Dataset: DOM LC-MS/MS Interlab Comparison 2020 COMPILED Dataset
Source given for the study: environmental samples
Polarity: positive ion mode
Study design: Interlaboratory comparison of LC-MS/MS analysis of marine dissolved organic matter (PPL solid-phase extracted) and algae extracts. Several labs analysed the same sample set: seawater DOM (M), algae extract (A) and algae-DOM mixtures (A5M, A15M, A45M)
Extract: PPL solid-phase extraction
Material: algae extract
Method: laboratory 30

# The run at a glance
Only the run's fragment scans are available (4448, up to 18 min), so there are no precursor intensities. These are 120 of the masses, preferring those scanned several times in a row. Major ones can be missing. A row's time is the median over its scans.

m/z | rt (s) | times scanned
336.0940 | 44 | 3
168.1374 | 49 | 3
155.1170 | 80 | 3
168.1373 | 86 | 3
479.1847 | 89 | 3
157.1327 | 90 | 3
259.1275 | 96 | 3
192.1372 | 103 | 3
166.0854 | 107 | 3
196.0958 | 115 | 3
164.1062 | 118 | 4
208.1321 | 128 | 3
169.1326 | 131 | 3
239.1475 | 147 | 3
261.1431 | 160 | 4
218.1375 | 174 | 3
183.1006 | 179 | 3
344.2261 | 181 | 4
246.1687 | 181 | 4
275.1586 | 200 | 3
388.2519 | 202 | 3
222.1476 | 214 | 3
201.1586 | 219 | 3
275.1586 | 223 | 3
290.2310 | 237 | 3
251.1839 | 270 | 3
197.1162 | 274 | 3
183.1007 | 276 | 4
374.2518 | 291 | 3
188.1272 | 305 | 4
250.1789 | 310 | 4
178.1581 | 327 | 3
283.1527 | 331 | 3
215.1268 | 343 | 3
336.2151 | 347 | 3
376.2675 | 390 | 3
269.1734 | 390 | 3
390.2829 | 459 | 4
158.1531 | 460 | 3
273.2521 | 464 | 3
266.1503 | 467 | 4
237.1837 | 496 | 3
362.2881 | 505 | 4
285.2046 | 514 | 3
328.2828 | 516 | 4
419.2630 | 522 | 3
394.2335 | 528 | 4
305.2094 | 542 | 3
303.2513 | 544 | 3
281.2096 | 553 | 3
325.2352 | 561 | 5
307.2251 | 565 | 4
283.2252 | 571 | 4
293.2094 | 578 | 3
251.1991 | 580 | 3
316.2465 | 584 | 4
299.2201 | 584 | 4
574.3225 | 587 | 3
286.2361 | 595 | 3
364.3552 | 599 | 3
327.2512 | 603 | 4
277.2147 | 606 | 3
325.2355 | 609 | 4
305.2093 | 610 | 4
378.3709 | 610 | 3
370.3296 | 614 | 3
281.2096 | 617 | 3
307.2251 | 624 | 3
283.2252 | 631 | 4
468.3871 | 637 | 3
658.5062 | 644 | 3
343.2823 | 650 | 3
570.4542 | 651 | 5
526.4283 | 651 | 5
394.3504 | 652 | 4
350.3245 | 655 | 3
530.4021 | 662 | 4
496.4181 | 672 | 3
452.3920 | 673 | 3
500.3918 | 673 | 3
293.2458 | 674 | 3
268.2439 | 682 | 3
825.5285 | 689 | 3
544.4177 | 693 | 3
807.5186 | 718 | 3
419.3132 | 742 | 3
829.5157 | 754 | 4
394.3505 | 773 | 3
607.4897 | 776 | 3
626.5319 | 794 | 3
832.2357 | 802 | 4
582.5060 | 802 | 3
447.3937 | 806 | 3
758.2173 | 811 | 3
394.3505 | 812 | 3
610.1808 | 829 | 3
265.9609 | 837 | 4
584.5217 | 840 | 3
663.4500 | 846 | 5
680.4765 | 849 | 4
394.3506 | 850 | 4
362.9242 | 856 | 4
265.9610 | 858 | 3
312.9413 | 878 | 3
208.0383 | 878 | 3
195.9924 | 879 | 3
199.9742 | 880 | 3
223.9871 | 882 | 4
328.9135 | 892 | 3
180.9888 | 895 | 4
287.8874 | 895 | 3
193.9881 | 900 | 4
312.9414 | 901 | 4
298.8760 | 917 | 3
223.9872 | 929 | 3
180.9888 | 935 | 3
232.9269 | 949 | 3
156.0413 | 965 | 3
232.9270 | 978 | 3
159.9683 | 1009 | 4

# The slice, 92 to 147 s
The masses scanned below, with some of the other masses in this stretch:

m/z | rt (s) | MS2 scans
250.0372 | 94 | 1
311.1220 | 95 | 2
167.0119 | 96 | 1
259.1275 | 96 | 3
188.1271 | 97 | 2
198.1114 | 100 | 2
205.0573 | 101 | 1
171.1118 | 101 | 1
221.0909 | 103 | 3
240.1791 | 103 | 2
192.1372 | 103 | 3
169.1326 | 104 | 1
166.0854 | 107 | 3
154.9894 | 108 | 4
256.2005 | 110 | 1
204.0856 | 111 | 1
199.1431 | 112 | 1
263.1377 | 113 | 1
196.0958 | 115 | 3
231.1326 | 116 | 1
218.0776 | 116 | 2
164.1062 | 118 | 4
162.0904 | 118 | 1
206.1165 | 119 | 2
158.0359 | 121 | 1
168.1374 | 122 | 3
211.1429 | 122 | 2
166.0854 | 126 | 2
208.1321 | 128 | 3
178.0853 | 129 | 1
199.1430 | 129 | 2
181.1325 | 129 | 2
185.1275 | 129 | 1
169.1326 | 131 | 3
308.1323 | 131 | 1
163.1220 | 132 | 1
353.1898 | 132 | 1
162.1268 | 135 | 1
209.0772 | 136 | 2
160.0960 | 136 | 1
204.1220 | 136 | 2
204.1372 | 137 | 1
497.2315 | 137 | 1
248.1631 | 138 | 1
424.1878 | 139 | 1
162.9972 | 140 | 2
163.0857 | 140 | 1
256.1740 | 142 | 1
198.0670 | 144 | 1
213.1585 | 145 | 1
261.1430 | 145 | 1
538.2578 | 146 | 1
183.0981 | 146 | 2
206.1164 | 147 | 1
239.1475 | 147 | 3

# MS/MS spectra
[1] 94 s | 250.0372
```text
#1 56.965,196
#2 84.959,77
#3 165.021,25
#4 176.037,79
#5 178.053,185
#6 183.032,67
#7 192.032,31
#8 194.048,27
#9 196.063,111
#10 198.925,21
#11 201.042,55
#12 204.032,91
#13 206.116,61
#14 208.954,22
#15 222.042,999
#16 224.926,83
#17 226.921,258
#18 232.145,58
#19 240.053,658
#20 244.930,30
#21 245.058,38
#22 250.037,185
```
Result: Reads as calcium adduct ion (CaC10H12NO4+).

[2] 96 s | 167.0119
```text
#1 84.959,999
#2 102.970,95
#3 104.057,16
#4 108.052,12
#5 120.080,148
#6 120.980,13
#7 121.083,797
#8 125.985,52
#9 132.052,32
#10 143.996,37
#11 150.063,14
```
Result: Likely inorganic or metal-containing ion. A better scan would help confirm this.

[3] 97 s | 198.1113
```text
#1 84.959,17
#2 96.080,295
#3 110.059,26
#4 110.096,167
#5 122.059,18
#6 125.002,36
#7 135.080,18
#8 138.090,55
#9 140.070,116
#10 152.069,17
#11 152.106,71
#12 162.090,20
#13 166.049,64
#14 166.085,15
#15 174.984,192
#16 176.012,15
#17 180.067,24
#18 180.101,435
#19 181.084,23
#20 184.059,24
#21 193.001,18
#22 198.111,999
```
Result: Likely formula C10H15NO3 ([M+H]+, ion C10H16NO3+).
Fragment ions:
  198.111: C10H16NO3+ (precursor)
  180.101: C10H14NO2+ (loss of H2O)
  162.090: C10H12NO+ (loss of 2 H2O)
  152.106: C9H14NO+ (loss of CH2O2)
  140.070: C7H10NO2+ (loss of C3H6O)
  138.090: C8H12NO+ (loss of C2H4O2)
  135.080: C9H11O+ (loss of CH5NO2)
  122.059: C7H8NO+ (loss of C3H8O2)
  110.096: C7H12N+ (loss of C3H4O3)
  110.059: C6H8NO+ (loss of C4H8O2)
  96.080: C6H10N+ (loss of C4H6O3)

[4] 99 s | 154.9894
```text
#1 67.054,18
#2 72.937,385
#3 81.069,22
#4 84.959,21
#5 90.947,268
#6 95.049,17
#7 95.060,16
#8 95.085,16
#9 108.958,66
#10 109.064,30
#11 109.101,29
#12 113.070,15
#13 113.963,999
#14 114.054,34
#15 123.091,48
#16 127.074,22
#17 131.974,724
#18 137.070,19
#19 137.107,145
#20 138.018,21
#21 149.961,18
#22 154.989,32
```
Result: Likely inorganic or metal-containing ion.

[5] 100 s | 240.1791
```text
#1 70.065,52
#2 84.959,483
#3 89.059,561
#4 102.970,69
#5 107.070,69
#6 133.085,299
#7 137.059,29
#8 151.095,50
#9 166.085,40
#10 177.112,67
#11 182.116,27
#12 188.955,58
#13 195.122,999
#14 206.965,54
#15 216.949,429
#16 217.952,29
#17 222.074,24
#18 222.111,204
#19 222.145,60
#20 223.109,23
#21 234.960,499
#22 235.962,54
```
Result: Tentatively 3,6,9,12-Tetraoxatetradecan-1-ol, CCOCCOCCOCCOCCO (C10H22O5, [M+NH4]+).

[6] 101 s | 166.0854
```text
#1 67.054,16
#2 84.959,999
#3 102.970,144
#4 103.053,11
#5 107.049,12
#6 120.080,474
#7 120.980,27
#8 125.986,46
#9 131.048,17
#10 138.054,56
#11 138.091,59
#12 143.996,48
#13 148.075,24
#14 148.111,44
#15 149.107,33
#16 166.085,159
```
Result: Composition C9H12NO2+; not identified further. Some main peaks are unassigned, so the spectrum may be mixed.

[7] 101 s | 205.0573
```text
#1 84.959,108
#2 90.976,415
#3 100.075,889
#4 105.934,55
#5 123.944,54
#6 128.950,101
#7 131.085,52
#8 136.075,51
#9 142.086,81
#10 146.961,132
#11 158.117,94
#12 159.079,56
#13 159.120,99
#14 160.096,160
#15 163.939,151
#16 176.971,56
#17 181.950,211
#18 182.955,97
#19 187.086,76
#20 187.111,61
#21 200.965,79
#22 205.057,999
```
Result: Fragments with one fitting formula: 136.075 C8H10NO+.

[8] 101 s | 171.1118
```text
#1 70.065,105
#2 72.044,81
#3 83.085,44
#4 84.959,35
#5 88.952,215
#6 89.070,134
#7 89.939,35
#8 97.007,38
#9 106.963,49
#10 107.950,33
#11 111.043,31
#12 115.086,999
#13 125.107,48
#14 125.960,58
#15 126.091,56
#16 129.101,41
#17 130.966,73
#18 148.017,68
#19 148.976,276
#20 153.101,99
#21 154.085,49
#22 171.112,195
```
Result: Composition C8H15N2O2+; not identified further.
Fragment ions:
  171.112: C8H15N2O2+ (precursor)
  154.085: C8H12NO2+ (loss of NH3)
  153.101: C8H13N2O+ (loss of H2O)
  129.101: C6H13N2O+ (loss of C2H2O)
  126.091: C7H12NO+ (loss of CH3NO)
  125.107: C7H13N2+ (loss of CH2O2)
  115.086: C5H11N2O+ (loss of C3H4O)
  89.070: C3H9N2O+ (loss of C5H6O)
  83.085: C6H11+ (loss of C2H4N2O2)
  72.044: C3H6NO+ (loss of C5H9NO)
  70.065: C4H8N+ (loss of C4H7NO2)

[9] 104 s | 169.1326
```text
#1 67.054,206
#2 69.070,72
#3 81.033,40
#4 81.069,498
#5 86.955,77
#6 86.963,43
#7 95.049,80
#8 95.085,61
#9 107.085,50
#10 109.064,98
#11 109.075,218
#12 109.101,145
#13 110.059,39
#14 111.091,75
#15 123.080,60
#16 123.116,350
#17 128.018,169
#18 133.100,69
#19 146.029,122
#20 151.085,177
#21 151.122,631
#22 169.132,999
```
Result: Composition C9H17N2O+; not identified further.
Fragment ions:
  169.132: C9H17N2O+ (precursor)
  151.122: C9H15N2+ (loss of H2O)
  123.080: C8H11O+ (loss of CH6N2)
  111.091: C6H11N2+ (loss of C3H6O)
  110.059: C6H8NO+ (loss of C3H9N)
  109.101: C8H13+ (loss of CH4N2O)
  109.075: C6H9N2+ (loss of C3H8O)
  109.064: C7H9O+ (loss of C2H8N2)
  107.085: C8H11+ (loss of CH6N2O)
  95.085: C7H11+ (loss of C2H6N2O)
  95.049: C6H7O+ (loss of C3H10N2)
  81.069: C6H9+ (loss of C3H8N2O)
  81.033: C5H5O+ (loss of C4H12N2)
  69.070: C5H9+ (loss of C4H8N2O)
  67.054: C5H7+ (loss of C4H10N2O)

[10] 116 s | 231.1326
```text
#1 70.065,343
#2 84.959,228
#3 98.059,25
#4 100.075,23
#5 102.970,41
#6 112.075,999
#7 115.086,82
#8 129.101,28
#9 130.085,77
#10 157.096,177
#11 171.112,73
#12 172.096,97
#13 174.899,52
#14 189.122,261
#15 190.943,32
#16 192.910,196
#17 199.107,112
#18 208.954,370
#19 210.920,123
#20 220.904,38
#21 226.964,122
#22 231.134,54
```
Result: Likely formula C10H18N2O4 ([M+H]+, ion C10H19N2O4+). Likely class: Carboxylic acids and derivatives.
Chance of each structure for C10H18N2O4 [M+H]+:
  N,N'-Diacetyl-lysine, CC(=O)NCCCCC(NC(C)=O)C(=O)O 0.08
  COC(=O)C(CCCNC(C)=O)NC(C)=O (in silico) 0.07
  other 0.85
Fragment ions:
  231.134: C10H19N2O4+ (precursor)
  199.107: C9H15N2O3+ (loss of CH4O)
  189.122: C8H17N2O3+ (loss of C2H2O)
  172.096: C8H14NO3+ (loss of C2H5NO)
  171.112: C8H15N2O2+ (loss of C2H4O2)
  157.096: C7H13N2O2+ (loss of C3H6O2)
  130.085: C6H12NO2+ (loss of C4H7NO2)
  115.086: C5H11N2O+ (loss of C5H8O3)
  112.075: C6H10NO+ (loss of C4H9NO3)
  70.065: C4H8N+ (loss of C6H11NO4)

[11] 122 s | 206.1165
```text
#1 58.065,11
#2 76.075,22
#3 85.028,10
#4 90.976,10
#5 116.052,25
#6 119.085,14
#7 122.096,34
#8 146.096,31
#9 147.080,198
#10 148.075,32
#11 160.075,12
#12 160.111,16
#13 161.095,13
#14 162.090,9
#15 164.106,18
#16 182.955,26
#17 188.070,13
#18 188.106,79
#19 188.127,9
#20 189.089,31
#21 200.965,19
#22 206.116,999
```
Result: Composition C12H16NO2+; not identified further.
Fragment ions:
  206.116: C12H16NO2+ (precursor)
  188.106: C12H14NO+ (loss of H2O)
  164.106: C10H14NO+ (loss of C2H2O)
  162.090: C10H12NO+ (loss of C2H4O)
  161.095: C11H13O+ (loss of CH3NO)
  160.111: C11H14N+ (loss of CH2O2)
  160.075: C10H10NO+ (loss of C2H6O)
  148.075: C9H10NO+ (loss of C3H6O)
  147.080: C10H11O+ (loss of C2H5NO)
  146.096: C10H12N+ (loss of C2H4O2)
  122.096: C8H12N+ (loss of C4H4O2)
  119.085: C9H11+ (loss of C3H5NO2)
  85.028: C4H5O2+ (loss of C8H11N)
  76.075: C3H10NO+ (loss of C9H6O)
  58.065: C3H8N+ (loss of C9H8O2)

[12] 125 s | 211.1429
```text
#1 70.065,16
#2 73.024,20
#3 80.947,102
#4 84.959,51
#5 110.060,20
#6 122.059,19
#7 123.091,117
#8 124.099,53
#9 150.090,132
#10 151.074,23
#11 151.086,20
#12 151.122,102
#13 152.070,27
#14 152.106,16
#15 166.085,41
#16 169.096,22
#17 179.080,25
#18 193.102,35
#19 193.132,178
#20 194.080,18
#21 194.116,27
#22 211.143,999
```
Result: Composition C11H19N2O2+; not identified further.
Fragment ions:
  211.143: C11H19N2O2+ (precursor)
  194.116: C11H16NO2+ (loss of NH3)
  193.132: C11H17N2O+ (loss of H2O)
  169.096: C8H13N2O2+ (loss of C3H6)
  166.085: C9H12NO2+ (loss of C2H7N)
  152.106: C9H14NO+ (loss of C2H5NO)
  152.070: C8H10NO2+ (loss of C3H9N)
  151.122: C9H15N2+ (loss of C2H4O2)
  151.086: C8H11N2O+ (loss of C3H8O)
  151.074: C9H11O2+ (loss of C2H8N2)
  150.090: C9H12NO+ (loss of C2H7NO)
  123.091: C7H11N2+ (loss of C4H8O2)
  122.059: C7H8NO+ (loss of C4H11NO)
  110.060: C6H8NO+ (loss of C5H11NO)
  70.065: C4H8N+ (loss of C7H11NO2)

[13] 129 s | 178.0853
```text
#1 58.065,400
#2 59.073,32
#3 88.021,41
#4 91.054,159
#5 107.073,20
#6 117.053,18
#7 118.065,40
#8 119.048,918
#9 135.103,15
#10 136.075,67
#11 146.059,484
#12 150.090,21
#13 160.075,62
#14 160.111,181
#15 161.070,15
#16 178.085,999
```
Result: Composition C10H12NO2+; not identified further.
Chance of each structure:
  3-(methoxymethyl)-1H-indol-5-ol, COCc1c[nH]c2ccc(O)cc12 as [M+H]+ 0.34
  N-Acetyldopamine, CC(=O)NCCc1ccc(O)c(O)c1 as [M+H-H2O]+ 0.09
  other 0.57
Fragment ions:
  178.085: C10H12NO2+ (precursor)
  160.075: C10H10NO+ (loss of H2O)
  146.059: C9H8NO+ (loss of CH4O)
  136.075: C8H10NO+ (loss of C2H2O)
  119.048: C8H7O+ (loss of C2H5NO)
  118.065: C8H8N+ (loss of C2H4O2)
  91.054: C7H7+ (loss of C3H5NO2)
  58.065: C3H8N+ (loss of C7H4O2)

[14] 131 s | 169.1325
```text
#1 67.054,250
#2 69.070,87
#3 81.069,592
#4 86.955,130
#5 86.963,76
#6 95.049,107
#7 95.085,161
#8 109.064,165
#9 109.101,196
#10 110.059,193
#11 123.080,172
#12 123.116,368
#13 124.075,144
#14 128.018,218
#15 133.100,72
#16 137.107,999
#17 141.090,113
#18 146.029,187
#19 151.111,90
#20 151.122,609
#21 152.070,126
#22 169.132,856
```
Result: Composition C9H17N2O+; not identified further.
Fragment ions:
  169.132: C9H17N2O+ (precursor)
  151.122: C9H15N2+ (loss of H2O)
  137.107: C8H13N2+ (loss of CH4O)
  124.075: C7H10NO+ (loss of C2H7N)
  123.080: C8H11O+ (loss of CH6N2)
  110.059: C6H8NO+ (loss of C3H9N)
  109.101: C8H13+ (loss of CH4N2O)
  109.064: C7H9O+ (loss of C2H8N2)
  95.085: C7H11+ (loss of C2H6N2O)
  95.049: C6H7O+ (loss of C3H10N2)
  81.069: C6H9+ (loss of C3H8N2O)
  69.070: C5H9+ (loss of C4H8N2O)
  67.054: C5H7+ (loss of C4H10N2O)

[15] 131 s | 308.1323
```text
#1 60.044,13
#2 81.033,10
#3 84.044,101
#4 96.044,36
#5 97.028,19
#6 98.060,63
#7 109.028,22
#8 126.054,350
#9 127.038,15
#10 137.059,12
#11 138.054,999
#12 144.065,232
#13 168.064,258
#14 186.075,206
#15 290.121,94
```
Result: Likely formula C12H21NO8 ([M+H]+, ion C12H22NO8+).
Chance of each structure for C12H21NO8 [M+H]+:
  COC1OC(CO)C(O)C(OC(C)C(=O)O)C1NC(C)=O 0.47
  other 0.53
Fragment ions:
  290.121: C12H20NO7+ (loss of H2O)
  186.075: C8H12NO4+ (loss of C4H10O4)
  168.064: C8H10NO3+
  144.065: C6H10NO3+ (loss of C6H12O5)
  138.054: C7H8NO2+
  126.054: C6H8NO2+ (loss of C6H14O6)
  98.060: C5H8NO+
  84.044: C4H6NO+

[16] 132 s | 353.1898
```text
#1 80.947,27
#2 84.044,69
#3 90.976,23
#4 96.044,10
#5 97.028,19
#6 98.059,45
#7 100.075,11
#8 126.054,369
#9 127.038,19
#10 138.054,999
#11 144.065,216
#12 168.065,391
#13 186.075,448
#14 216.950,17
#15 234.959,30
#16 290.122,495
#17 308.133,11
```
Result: Likely formula C14H25NO8 ([M+NH4]+, ion C14H29N2O8+). Likely class: Organooxygen compounds.
Fragment ions:
  290.122: C12H20NO7+
  186.075: C8H12NO4+
  168.065: C8H10NO3+
  144.065: C6H10NO3+
  138.054: C7H8NO2+
  126.054: C6H8NO2+
  98.059: C5H8NO+
  84.044: C4H6NO+

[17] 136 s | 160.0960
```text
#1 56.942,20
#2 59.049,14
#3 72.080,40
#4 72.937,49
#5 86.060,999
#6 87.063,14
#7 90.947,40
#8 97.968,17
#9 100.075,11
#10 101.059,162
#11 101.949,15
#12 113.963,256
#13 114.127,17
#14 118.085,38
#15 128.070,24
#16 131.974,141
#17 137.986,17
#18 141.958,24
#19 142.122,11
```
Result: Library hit: C2:0 N-Acyl 5-aminovaleric acid; C7H13NO3; [M+H]+; CC(=O)NCCCCC(=O)O.
Fragment ions:
  128.070: C6H10NO2+ (loss of CH4O)
  118.085: C5H12NO2+ (loss of C2H2O)
  101.059: C5H9O2+ (loss of C2H5NO)
  100.075: C5H10NO+ (loss of C2H4O2)
  86.060: C4H8NO+ (loss of C3H6O2)
  59.049: C3H7O+ (loss of C4H7NO2)

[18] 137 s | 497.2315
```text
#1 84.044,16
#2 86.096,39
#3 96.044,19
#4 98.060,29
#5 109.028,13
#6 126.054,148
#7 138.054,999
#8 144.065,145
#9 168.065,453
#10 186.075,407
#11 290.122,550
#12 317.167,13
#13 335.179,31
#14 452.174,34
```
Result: Likely formula C20H36N2O12 ([M+H]+, ion C20H37N2O12+).
Fragment ions:
  290.122: C12H20NO7+
  186.075: C8H12NO4+
  168.065: C8H10NO3+
  144.065: C6H10NO3+
  138.054: C7H8NO2+
  126.054: C6H8NO2+

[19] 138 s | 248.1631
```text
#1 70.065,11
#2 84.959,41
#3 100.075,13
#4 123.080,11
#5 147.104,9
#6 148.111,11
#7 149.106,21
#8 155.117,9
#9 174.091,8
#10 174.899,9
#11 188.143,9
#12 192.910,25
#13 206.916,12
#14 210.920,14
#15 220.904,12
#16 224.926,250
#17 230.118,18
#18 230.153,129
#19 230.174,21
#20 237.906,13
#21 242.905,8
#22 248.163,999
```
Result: Best ion formula, uncertain: C15H22NO2+.

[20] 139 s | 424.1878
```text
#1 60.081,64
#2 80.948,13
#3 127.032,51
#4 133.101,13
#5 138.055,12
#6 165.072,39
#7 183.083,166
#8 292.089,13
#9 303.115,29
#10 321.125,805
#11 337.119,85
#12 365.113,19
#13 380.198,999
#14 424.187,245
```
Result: Composition C20H30N3O5S+; not identified further.
Fragment ions:
  424.187: C20H30N3O5S+ (precursor)
  380.198: C19H30N3O3S+ (loss of CO2)
  337.119: C16H21N2O4S+ (loss of C4H9NO)
  321.125: C16H21N2O3S+ (loss of C4H9NO2)
  183.083: C10H15OS+
  127.032: C5H7N2S+
  60.081: C3H10N+

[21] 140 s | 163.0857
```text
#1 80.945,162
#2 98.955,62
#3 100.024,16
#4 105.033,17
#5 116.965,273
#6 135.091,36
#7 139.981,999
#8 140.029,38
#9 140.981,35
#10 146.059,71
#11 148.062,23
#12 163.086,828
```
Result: Best ion formula, uncertain: C9H11N2O+. This spectrum alone may not be enough to confirm it.

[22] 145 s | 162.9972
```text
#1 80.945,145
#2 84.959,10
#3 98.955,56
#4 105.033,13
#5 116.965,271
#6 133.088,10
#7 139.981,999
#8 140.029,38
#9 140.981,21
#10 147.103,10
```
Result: Likely inorganic or metal-containing ion.

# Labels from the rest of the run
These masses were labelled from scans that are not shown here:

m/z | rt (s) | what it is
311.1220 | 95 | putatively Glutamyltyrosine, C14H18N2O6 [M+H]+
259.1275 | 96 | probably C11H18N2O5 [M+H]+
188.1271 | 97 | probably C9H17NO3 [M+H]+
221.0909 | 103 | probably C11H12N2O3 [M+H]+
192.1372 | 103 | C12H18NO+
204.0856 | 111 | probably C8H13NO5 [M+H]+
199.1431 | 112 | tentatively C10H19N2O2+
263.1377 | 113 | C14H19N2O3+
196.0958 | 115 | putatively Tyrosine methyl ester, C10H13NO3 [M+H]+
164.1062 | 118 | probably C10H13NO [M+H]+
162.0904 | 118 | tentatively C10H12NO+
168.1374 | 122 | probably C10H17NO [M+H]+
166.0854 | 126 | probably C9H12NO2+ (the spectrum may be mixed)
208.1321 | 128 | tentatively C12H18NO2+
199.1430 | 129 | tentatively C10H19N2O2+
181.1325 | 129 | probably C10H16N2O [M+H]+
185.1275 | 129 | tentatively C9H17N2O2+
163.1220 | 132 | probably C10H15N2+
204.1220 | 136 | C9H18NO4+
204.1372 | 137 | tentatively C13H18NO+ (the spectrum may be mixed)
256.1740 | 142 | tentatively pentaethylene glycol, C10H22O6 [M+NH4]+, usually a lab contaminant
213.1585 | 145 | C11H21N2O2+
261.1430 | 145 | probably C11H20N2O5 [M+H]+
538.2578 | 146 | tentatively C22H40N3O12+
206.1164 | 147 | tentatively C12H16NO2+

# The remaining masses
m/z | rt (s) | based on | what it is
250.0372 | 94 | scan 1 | probably a calcium adduct ion
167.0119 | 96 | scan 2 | probably an inorganic or metal-containing ion
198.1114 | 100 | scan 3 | probably C10H15NO3 [M+H]+
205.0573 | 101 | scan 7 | not assigned
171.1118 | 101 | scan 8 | C8H15N2O2+
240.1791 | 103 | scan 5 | tentatively 3,6,9,12-Tetraoxatetradecan-1-ol, C10H22O5 [M+NH4]+, usually a lab contaminant
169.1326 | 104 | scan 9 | C9H17N2O+
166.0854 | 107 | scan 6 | probably C9H12NO2+ (the spectrum may be mixed)
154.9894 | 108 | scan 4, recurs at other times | probably an inorganic or metal-containing ion (perhaps background, or a peak's tail)
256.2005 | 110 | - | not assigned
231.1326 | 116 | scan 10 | probably C10H18N2O4 [M+H]+
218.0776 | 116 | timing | probably [M+Na]+ of the molecule that gives 196.0958 (putatively Tyrosine methyl ester)
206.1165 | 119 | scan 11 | C12H16NO2+
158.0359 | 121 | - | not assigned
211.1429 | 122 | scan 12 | C11H19N2O2+
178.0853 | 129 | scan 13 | C10H12NO2+
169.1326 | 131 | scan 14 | C9H17N2O+
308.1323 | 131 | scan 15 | probably C12H21NO8 [M+H]+
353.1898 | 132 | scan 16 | probably C14H25NO8 [M+NH4]+
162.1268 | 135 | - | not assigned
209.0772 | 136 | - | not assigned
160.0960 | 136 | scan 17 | putatively C2:0 N-Acyl 5-aminovaleric acid, C7H13NO3 [M+H]+
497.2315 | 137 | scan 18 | probably C20H36N2O12 [M+H]+
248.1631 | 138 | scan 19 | tentatively C15H22NO2+
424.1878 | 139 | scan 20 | C20H30N3O5S+
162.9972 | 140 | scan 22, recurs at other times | probably an inorganic or metal-containing ion (perhaps background, or a peak's tail)
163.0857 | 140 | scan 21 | tentatively C9H11N2O+
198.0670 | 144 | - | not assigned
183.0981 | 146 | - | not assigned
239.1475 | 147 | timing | probably [M+H]+ of the molecule that gives 256.1740 (tentatively pentaethylene glycol), usually a lab contaminant

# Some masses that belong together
- At 115 s, 2 masses probably come from one molecule, putatively Tyrosine methyl ester (C10H13NO3): 196.0958 [M+H]+ and 218.0776 [M+Na]+.
- At 142 s, 2 masses probably come from one molecule, tentatively pentaethylene glycol (C10H22O6), usually a lab contaminant: 256.1740 [M+NH4]+ and 239.1475 [M+H]+.